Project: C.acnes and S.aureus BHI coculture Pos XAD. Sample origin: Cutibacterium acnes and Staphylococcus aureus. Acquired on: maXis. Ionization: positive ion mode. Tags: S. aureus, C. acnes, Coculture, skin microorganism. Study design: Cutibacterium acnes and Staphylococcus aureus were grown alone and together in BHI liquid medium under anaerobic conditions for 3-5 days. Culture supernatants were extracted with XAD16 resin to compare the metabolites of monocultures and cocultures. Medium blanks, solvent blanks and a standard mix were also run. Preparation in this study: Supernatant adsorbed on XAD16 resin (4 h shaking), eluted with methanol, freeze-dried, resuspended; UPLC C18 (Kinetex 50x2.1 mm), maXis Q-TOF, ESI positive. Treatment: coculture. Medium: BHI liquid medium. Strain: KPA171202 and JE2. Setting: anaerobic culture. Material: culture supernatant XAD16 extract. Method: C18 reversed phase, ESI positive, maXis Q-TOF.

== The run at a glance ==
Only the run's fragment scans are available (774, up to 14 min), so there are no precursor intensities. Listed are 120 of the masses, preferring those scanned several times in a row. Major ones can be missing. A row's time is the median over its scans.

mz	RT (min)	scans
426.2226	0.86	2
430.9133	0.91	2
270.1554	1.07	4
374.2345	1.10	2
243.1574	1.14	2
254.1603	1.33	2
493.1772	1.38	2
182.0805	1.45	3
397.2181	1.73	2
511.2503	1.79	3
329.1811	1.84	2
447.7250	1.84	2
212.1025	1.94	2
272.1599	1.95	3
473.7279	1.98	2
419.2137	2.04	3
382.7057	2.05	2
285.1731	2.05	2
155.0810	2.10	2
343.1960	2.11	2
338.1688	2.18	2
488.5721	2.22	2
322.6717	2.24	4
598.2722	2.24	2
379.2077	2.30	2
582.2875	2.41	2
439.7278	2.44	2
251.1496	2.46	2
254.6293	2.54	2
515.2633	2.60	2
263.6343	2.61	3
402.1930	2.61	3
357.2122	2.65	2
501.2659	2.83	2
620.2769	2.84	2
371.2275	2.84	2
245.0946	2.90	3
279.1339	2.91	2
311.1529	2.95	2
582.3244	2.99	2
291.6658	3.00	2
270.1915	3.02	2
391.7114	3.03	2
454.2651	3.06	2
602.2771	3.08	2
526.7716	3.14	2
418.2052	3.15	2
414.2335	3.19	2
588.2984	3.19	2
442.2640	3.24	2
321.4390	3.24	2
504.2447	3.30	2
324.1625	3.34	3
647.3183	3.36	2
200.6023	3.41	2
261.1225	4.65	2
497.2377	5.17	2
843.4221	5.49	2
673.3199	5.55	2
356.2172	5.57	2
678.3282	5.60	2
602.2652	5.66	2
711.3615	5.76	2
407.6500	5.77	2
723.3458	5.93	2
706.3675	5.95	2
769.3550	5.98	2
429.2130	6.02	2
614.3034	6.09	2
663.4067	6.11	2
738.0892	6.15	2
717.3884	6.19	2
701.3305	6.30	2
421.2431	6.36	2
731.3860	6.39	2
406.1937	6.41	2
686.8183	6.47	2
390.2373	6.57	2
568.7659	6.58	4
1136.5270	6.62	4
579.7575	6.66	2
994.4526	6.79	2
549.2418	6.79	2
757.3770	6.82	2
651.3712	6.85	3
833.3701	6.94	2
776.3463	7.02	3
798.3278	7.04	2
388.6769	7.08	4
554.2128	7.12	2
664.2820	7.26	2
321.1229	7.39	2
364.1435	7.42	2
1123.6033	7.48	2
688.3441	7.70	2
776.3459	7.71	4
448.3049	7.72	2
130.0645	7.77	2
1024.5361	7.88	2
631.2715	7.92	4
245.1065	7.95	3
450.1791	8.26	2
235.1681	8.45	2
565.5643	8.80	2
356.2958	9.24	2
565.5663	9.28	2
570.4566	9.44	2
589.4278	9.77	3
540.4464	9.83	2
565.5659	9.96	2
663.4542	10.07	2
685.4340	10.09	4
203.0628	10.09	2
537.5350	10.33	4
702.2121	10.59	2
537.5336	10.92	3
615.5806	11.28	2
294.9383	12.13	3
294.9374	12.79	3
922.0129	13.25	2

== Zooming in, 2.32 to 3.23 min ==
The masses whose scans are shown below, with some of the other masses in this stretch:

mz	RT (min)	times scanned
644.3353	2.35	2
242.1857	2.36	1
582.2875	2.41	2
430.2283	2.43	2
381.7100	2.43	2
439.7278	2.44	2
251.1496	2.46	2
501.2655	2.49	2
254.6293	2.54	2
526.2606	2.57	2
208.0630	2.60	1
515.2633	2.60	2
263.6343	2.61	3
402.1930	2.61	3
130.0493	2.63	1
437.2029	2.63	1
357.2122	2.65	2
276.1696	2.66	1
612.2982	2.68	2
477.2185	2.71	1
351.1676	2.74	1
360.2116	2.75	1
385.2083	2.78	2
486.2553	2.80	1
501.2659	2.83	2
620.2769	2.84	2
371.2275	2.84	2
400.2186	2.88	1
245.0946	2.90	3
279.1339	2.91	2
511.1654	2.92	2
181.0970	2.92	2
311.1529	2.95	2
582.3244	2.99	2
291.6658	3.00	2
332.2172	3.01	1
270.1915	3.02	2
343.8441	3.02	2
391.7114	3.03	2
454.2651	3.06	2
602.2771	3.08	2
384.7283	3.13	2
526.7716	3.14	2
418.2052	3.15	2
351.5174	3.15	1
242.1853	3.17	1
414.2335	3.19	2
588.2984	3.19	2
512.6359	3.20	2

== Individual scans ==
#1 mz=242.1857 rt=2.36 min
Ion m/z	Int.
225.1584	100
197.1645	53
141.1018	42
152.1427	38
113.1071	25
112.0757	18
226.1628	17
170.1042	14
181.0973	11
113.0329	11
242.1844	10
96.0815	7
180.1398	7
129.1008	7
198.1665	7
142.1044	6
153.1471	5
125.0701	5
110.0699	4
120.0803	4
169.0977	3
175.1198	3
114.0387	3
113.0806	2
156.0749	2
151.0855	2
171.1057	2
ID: Likely formula C12H23N3O2 ([M+H]+, ion C12H24N3O2+). Confidence 0.85.
Peak formulas, by exact mass:
- 110.0699 C5H8N3+
- 112.0757 C6H10NO+
- 113.1071 C6H13N2+
- 125.0701 C6H9N2O+
- 129.1008 C6H13N2O+
- 141.1018 C7H13N2O+
- 152.1427 C10H18N+ (loss of C2H6N2O2)
- 197.1645 C11H21N2O+ (loss of CH3NO)
- 225.1584 C12H21N2O2+ (loss of NH3)
- 242.1844 C12H24N3O2+ (precursor)
Possible structures for C12H23N3O2 [M+H]+ (probability):
- 0.25 3-(4-aminobutyl)-6-(2-methylpropyl)piperazine-2,5-dione, CC(C)CC1NC(=O)C(CCCCN)NC1=O
- 0.06 3-(4-aminobutyl)-6-[(2S)-butan-2-yl]piperazine-2,5-dione, CCC(C)C1NC(=O)C(CCCCN)NC1=O (in silico)
- 0.69 not listed

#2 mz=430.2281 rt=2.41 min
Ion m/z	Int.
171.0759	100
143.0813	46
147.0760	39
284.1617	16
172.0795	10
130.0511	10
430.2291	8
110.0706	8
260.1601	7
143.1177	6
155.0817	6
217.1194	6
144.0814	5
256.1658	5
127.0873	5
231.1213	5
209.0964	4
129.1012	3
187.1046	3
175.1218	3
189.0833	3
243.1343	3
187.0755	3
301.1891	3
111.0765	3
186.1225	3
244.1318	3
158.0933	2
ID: Likely formula C18H31N5O7 ([M+H]+, ion C18H32N5O7+). Confidence 0.96.
Peak formulas, by exact mass:
- 110.0706 C5H8N3+
- 143.0813 C6H11N2O2+
- 143.1177 C7H15N2O+
- 147.0760 C5H11N2O3+
- 155.0817 C7H11N2O2+
- 171.0759 C7H11N2O3+
- 231.1213 C11H19O5+
- 256.1658 C12H22N3O3+
- 260.1601 C11H22N3O4+
- 430.2291 C18H32N5O7+ (precursor)

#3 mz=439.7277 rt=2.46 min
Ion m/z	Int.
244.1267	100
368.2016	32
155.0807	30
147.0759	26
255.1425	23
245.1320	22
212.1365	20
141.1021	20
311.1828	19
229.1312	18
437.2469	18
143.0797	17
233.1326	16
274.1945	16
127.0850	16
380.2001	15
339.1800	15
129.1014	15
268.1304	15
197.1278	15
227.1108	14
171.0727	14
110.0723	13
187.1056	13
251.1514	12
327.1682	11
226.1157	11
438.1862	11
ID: Low-mass fragments fit 147.0759 C5H11N2O3+, 141.1021 C7H13N2O+. No formula scored well. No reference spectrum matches.

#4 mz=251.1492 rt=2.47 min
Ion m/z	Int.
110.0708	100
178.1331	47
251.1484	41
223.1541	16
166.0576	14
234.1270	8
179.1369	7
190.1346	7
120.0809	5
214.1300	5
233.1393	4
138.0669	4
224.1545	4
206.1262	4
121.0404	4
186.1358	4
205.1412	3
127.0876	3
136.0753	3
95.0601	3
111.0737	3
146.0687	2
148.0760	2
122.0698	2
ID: Composition C12H19N4O2+; not identified further. Confidence 1.00. Likely class: Carboxylic acids and derivatives.
Peak formulas, by exact mass:
- 110.0708 C5H8N3+
- 120.0809 C8H10N+
- 178.1331 C10H16N3+ (loss of C2H3NO2)
- 223.1541 C11H19N4O+ (loss of CO)
- 233.1393 C12H17N4O+ (loss of H2O)
- 251.1484 C12H19N4O2+ (precursor)
Possible structures for C12H18N4O2 [M+H]+ (probability):
- 0.10 Cyclo(histidyl-leucyl), CC(C)CC1NC(=O)C(Cc2cnc[nH]2)NC1=O
- 0.90 not listed

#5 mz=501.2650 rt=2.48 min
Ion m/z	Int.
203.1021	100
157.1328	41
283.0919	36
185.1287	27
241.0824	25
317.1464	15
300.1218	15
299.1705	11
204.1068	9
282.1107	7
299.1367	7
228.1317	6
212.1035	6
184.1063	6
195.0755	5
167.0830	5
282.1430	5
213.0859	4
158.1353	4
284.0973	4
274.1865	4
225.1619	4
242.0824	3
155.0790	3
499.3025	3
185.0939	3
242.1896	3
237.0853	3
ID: Likely formula C21H36N6O8 ([M+H]+, ion C21H37N6O8+). Confidence 0.99. Likely class: Polypeptides.
Peak formulas, by exact mass:
- 157.1328 C8H17N2O+
- 185.1287 C9H17N2O2+
- 195.0755 C9H11N2O3+
- 213.0859 C9H13N2O4+
- 282.1430 C13H20N3O4+
- 283.0919 C12H15N2O6+
Possible structures for C21H36N6O8 [M+H]+ (probability):
- 0.07 CC(C)CC(NC(=O)C(C)N)C(=O)NC(CC(N)=O)C(=O)N1CCCC1C(=O)NC(CO)C(=O)O (in silico)
- 0.04 CCC(C)C(NC(=O)C(C)N)C(=O)NC(CC(N)=O)C(=O)N1CCCC1C(=O)NC(CO)C(=O)O (in silico)
- 0.89 not listed

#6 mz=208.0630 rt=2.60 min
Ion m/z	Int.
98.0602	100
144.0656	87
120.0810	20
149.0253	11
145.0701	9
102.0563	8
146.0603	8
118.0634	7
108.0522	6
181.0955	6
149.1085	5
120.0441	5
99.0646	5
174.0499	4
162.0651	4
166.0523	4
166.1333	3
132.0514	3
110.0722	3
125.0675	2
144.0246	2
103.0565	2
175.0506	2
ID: Likely formula C7H13NO4S ([M+H]+, ion C7H14NO4S+). Confidence 0.98.
Peak formulas, by exact mass:
- 98.0602 C5H8NO+
- 120.0441 C7H6NO+
- 144.0656 C6H10NO3+ (loss of CH4OS)
- 149.0253 C5H9O3S+ (loss of C2H5NO)
Possible structures for C7H13NO4S [M+H]+ (probability):
- 0.40 N-Acetylmethionine sulfoxide, CC(=O)NC(CCS(C)=O)C(=O)O
- 0.60 not listed

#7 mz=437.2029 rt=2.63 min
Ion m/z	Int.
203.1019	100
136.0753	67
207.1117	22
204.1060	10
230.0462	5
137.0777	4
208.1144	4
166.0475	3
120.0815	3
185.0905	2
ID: Likely formula C20H28N4O7 ([M+H]+, ion C20H29N4O7+). Confidence 0.94. Likely class: Polypeptides.
Peak formulas, by exact mass:
- 136.0753 C8H10NO+
- 203.1019 C8H15N2O4+
- 207.1117 C11H15N2O2+
Possible structures for C20H28N4O7 [M+H]+ (probability):
- 0.21 CC(N)C(=O)NC(Cc1ccc(O)cc1)C(=O)N1CCCC1C(=O)NC(CO)C(=O)O (in silico)
- 0.79 not listed

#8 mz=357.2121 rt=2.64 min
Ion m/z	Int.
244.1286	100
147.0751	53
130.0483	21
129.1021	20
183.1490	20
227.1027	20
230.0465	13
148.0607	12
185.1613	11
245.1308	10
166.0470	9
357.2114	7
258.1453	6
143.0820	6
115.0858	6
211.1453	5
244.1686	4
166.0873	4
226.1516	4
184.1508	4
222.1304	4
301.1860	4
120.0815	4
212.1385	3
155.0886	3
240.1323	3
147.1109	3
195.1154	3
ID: Likely formula C16H28N4O5 ([M+H]+, ion C16H29N4O5+). Confidence 0.97.
Peak formulas, by exact mass:
- 115.0858 C5H11N2O+
- 129.1021 C6H13N2O+
- 143.0820 C6H11N2O2+
- 147.0751 C5H11N2O3+
- 148.0607 C5H10NO4+
- 183.1490 C10H19N2O+
- 227.1027 C10H15N2O4+
- 244.1286 C10H18N3O4+
- 357.2114 C16H29N4O5+ (precursor)
Possible structures for C16H28N4O5 [M+H]+ (probability):
- 0.23 Ile-Pro-Gln, CCC(C)C(N)C(=O)N1CCCC1C(=O)NC(CCC(N)=O)C(=O)O
- 0.11 Leu-Pro-Gln, CC(C)CC(N)C(=O)N1CCCC1C(=O)NC(CCC(N)=O)C(=O)O
- 0.66 not listed

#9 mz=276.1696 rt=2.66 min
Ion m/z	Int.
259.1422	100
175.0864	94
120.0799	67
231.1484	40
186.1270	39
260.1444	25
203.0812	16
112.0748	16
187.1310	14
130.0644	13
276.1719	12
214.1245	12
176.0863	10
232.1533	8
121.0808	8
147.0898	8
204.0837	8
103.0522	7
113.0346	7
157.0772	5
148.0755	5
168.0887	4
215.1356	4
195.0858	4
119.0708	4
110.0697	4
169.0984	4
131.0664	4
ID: Composition C15H22N3O2+; not identified further. Confidence 1.00. Likely class: Carboxylic acids and derivatives.
Peak formulas, by exact mass:
- 112.0748 C6H10NO+
- 113.0346 C4H5N2O2+
- 120.0799 C8H10N+
- 130.0644 C9H8N+
- 148.0755 C9H10NO+
- 175.0864 C10H11N2O+
- 186.1270 C13H16N+ (loss of C2H6N2O2)
- 203.0812 C11H11N2O2+ (loss of C4H11N)
- 231.1484 C14H19N2O+ (loss of CH3NO)
- 259.1422 C15H19N2O2+ (loss of NH3)
- 276.1719 C15H22N3O2+ (precursor)
Possible structures for C15H21N3O2 [M+H]+ (probability):
- 0.18 3-(4-aminobutyl)-6-benzylpiperazine-2,5-dione, NCCCCC1NC(=O)C(Cc2ccccc2)NC1=O
- 0.03 CC(C)(N)CC1NC(=O)C(Cc2ccccc2)NC1=O (in silico)
- 0.79 not listed

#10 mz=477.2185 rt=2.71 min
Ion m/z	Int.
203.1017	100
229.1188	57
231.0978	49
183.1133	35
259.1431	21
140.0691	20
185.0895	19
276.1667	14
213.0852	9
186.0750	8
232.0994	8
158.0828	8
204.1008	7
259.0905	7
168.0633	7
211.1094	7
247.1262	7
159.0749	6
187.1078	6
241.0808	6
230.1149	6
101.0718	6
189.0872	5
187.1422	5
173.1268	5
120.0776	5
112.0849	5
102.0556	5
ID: Likely formula C19H32N4O10 ([M+H]+, ion C19H33N4O10+). Confidence 0.96. Likely class: Polypeptides.
Peak formulas, by exact mass:
- 102.0556 C4H8NO2+
- 140.0691 C5H8N4O+•
- 159.0749 C6H11N2O3+
- 173.1268 C8H17N2O2+
- 183.1133 C9H15N2O2+
- 186.0750 C8H12NO4+
- 187.1078 C8H15N2O3+
- 189.0872 C7H13N2O4+
- 203.1017 C8H15N2O4+
- 204.1008 C12H14NO2+
- 213.0852 C9H13N2O4+
- 229.1188 C10H17N2O4+
- 231.0978 C9H15N2O5+
- 241.0808 C10H13N2O5+
- 259.0905 C10H15N2O6+
- 259.1431 C15H19N2O2+
Possible structures for C19H32N4O10 [M+H]+ (probability):
- 0.14 CC(C)C(NC(=O)C(CCC(=O)O)NC(=O)C(CCC(=O)O)NC(=O)C(N)C(C)O)C(=O)O (in silico)
- 0.86 not listed

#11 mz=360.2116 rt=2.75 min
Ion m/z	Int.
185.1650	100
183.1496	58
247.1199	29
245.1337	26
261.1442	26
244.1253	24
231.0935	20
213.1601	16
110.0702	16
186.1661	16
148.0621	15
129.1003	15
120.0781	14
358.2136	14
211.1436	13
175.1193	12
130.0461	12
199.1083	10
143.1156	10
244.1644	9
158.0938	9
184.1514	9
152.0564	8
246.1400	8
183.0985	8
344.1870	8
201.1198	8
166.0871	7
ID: Likely formula C16H29N3O6 ([M+H]+, ion C16H30N3O6+). Confidence 0.99.
Peak formulas, by exact mass:
- 110.0702 C5H8N3+
- 148.0621 C8H8N2O+•
- 183.1496 C10H19N2O+
- 185.1650 C10H21N2O+
- 199.1083 C9H15N2O3+
- 211.1436 C11H19N2O2+
- 213.1601 C11H21N2O2+
- 244.1644 C11H22N3O3+
- 247.1199 C14H17NO3+•
- 261.1442 C11H21N2O5+ (loss of C5H9NO)

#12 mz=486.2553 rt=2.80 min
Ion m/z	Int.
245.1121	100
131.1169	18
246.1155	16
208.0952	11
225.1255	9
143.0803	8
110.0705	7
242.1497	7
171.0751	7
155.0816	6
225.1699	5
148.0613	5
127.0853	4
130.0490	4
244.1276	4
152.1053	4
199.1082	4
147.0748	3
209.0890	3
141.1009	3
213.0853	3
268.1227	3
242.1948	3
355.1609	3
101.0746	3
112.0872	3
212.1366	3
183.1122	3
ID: Composition C21H36N5O8+; not identified further. Confidence 1.00.
Peak formulas, by exact mass:
- 110.0705 C5H8N3+
- 127.0853 C6H11N2O+
- 130.0490 C5H8NO3+
- 131.1169 C6H15N2O+
- 143.0803 C6H11N2O2+
- 148.0613 C6H6N5+
- 155.0816 C7H11N2O2+
- 171.0751 C7H11N2O3+
- 208.0952 C11H14NO3+
- 225.1699 C11H21N4O+
- 242.1497 C11H20N3O3+
- 245.1121 C10H17N2O5+

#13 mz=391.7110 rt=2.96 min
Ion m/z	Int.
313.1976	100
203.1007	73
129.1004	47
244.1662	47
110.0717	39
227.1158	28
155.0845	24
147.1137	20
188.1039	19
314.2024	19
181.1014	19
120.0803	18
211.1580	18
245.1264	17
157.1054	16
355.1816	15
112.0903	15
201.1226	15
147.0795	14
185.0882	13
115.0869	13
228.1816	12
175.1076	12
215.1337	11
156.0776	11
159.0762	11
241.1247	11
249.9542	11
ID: Low-mass fragments fit 155.0845 C12H11+, 120.0803 C8H10N+, 115.0869 C5H11N2O+. No formula scored well. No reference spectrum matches.

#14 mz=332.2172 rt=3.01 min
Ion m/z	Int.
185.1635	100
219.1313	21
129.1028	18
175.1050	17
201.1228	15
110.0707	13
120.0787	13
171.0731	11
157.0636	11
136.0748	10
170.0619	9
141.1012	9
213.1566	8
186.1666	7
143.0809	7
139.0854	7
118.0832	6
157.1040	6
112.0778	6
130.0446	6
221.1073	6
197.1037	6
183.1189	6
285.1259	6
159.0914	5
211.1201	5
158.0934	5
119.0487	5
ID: Composition C15H30N3O5+; not identified further. Confidence 0.93.
Peak formulas, by exact mass:
- 110.0707 C5H8N3+
- 119.0487 C8H7O+
- 129.1028 C6H13N2O+
- 136.0748 C8H10NO+
- 139.0854 C7H11N2O+
- 141.1012 C7H13N2O+
- 143.0809 C6H11N2O2+
- 157.0636 C11H9O+
- 159.0914 C10H11N2+
- 185.1635 C10H21N2O+
- 201.1228 C9H17N2O3+

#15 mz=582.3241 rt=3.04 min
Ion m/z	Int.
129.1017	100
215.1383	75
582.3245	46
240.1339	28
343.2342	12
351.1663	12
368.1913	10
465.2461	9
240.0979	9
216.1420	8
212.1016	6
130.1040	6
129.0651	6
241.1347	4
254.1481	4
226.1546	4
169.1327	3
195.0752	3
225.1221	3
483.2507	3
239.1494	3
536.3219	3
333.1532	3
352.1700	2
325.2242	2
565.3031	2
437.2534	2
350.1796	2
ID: Likely formula C26H43N7O8 ([M+H]+, ion C26H44N7O8+). Confidence 0.96. Likely class: Polypeptides.
Peak formulas, by exact mass:
- 129.0651 C5H9N2O2+
- 129.1017 C6H13N2O+
- 212.1016 C9H14N3O3+
- 215.1383 C10H19N2O3+
- 240.1339 C11H18N3O3+
- 254.1481 C12H20N3O3+
- 351.1663 C16H23N4O5+
- 368.1913 C16H26N5O5+
- 582.3245 C26H44N7O8+ (precursor)

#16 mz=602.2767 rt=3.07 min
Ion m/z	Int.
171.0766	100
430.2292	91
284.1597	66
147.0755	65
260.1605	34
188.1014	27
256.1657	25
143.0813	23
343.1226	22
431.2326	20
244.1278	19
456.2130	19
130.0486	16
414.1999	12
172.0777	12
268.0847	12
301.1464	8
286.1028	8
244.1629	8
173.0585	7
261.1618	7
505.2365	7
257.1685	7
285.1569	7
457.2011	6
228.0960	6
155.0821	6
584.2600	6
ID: Likely formula C24H39N7O11 ([M+H]+, ion C24H40N7O11+). Confidence 0.95. Likely class: Carboxylic acids and derivatives.
Peak formulas, by exact mass:
- 130.0486 C5H8NO3+
- 143.0813 C6H11N2O2+
- 147.0755 C5H11N2O3+
- 171.0766 C7H11N2O3+
- 173.0585 C11H9O2+
- 188.1014 C7H14N3O3+
- 244.1278 C10H18N3O4+
- 256.1657 C12H22N3O3+
- 268.0847 C18H10N3+
- 414.1999 C22H28N3O5+
- 456.2130 C22H28N6O5+•
- 457.2011 C18H29N6O8+

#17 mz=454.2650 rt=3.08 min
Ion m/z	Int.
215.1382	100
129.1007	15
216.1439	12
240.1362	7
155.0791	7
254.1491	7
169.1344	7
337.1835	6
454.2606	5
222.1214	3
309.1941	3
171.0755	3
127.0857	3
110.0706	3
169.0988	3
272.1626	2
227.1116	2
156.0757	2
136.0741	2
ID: Likely formula C21H35N5O6 ([M+H]+, ion C21H36N5O6+). Confidence 0.96. Likely class: Polypeptides.
Peak formulas, by exact mass:
- 215.1382 C10H19N2O3+
- 254.1491 C12H20N3O3+
- 454.2606 C21H36N5O6+ (precursor)
Possible structures for C21H35N5O6 [M+H]+ (probability):
- 0.22 CC(C)C(NC(=O)C1CCCN1C(=O)C(CCCCN)NC(=O)C1CCC(=O)N1)C(=O)O (in silico)
- 0.78 not listed

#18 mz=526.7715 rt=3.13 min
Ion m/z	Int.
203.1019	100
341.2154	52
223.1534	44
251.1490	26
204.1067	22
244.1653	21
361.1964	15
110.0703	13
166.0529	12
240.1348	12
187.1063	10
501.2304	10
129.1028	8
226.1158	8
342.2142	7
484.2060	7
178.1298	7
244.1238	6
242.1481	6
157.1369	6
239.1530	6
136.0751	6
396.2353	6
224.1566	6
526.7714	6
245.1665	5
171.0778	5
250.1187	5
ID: Low-mass fragments fit 129.1028 C6H13N2O+, 110.0703 C5H8N3+. No formula scored well. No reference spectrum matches.

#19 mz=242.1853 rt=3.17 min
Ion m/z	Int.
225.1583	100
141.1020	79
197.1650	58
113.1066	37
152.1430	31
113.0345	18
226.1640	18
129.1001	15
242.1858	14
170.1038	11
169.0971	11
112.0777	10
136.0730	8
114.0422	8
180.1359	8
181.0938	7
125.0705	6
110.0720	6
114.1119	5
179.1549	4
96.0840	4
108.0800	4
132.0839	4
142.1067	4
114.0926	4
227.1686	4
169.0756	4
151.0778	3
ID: Likely formula C12H23N3O2 ([M+H]+, ion C12H24N3O2+). Confidence 0.84.
Peak formulas, by exact mass:
- 108.0800 C7H10N+
- 113.0345 C4H5N2O2+
- 113.1066 C6H13N2+
- 125.0705 C6H9N2O+
- 141.1020 C7H13N2O+
- 152.1430 C10H18N+ (loss of C2H6N2O2)
- 169.0971 C8H13N2O2+ (loss of C4H11N)
- 197.1650 C11H21N2O+ (loss of CH3NO)
- 225.1583 C12H21N2O2+ (loss of NH3)
- 242.1858 C12H24N3O2+ (precursor)
Possible structures for C12H23N3O2 [M+H]+ (probability):
- 0.25 3-(4-aminobutyl)-6-(2-methylpropyl)piperazine-2,5-dione, CC(C)CC1NC(=O)C(CCCCN)NC1=O
- 0.06 3-(4-aminobutyl)-6-[(2S)-butan-2-yl]piperazine-2,5-dione, CCC(C)C1NC(=O)C(CCCCN)NC1=O (in silico)
- 0.69 not listed

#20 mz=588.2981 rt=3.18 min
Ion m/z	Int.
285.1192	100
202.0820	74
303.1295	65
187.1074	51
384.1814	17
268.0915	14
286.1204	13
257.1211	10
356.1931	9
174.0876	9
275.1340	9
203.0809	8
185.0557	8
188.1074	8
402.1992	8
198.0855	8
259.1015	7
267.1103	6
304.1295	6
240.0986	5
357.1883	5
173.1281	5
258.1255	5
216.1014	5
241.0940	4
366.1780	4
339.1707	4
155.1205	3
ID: Likely formula C24H41N7O10 ([M+H]+, ion C24H42N7O10+). Confidence 0.95. Likely class: Carboxylic acids and derivatives.
Peak formulas, by exact mass:
- 173.1281 C8H17N2O2+
- 174.0876 C6H12N3O3+
- 187.1074 C8H15N2O3+
- 188.1074 C12H14NO+
- 203.0809 C11H11N2O2+
- 216.1014 C13H14NO2+
- 268.0915 C11H14N3O5+
- 275.1340 C10H19N4O5+
- 285.1192 C11H17N4O5+

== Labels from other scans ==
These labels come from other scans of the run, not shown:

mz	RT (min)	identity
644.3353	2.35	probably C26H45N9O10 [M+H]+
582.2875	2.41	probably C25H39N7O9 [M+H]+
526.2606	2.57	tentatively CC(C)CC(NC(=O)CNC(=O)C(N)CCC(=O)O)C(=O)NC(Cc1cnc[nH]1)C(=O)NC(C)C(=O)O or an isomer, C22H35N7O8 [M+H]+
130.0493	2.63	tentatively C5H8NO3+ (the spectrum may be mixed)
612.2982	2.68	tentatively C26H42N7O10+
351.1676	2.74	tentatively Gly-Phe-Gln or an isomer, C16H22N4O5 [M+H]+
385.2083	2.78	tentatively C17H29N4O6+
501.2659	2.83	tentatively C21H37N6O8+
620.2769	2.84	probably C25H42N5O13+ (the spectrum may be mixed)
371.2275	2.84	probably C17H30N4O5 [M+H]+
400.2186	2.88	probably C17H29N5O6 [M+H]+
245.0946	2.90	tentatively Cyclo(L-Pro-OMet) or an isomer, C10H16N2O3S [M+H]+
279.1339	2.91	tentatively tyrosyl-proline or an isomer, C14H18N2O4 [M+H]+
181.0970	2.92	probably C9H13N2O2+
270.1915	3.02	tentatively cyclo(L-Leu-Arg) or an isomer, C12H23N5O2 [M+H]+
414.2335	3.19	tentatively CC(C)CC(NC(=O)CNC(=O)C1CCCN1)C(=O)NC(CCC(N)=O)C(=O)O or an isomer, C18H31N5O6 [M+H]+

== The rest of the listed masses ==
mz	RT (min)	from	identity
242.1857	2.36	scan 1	probably C12H23N3O2 [M+H]+
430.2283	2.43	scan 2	probably C18H31N5O7 [M+H]+
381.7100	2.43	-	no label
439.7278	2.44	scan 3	no label
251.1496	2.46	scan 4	C12H19N4O2+
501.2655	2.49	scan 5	probably C21H36N6O8 [M+H]+
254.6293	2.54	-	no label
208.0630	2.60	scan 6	probably C7H13NO4S [M+H]+
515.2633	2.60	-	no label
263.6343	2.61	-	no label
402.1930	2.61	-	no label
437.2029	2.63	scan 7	probably C20H28N4O7 [M+H]+
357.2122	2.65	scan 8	probably C16H28N4O5 [M+H]+
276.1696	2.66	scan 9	C15H22N3O2+
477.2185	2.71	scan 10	probably C19H32N4O10 [M+H]+
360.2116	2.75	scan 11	probably C16H29N3O6 [M+H]+
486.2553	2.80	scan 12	C21H36N5O8+
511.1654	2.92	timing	probably [2M+Na]+ of the molecule that gives 245.0946 (tentatively Cyclo(L-Pro-OMet) or an isomer)
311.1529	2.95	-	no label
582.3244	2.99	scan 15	probably C26H43N7O8 [M+H]+
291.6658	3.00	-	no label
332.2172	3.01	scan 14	C15H30N3O5+
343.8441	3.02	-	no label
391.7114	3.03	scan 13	no label
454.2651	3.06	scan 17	probably C21H35N5O6 [M+H]+
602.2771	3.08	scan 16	probably C24H39N7O11 [M+H]+
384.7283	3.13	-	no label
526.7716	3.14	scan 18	no label
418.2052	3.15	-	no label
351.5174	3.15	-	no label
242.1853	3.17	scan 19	probably C12H23N3O2 [M+H]+
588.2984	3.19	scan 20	probably C24H41N7O10 [M+H]+
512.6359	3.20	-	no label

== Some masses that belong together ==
- At 2.90 min, 2 masses probably come from one molecule, tentatively Cyclo(L-Pro-OMet) or an isomer (C10H16N2O3S): 245.0946 [M+H]+ and 511.1654 [2M+Na]+.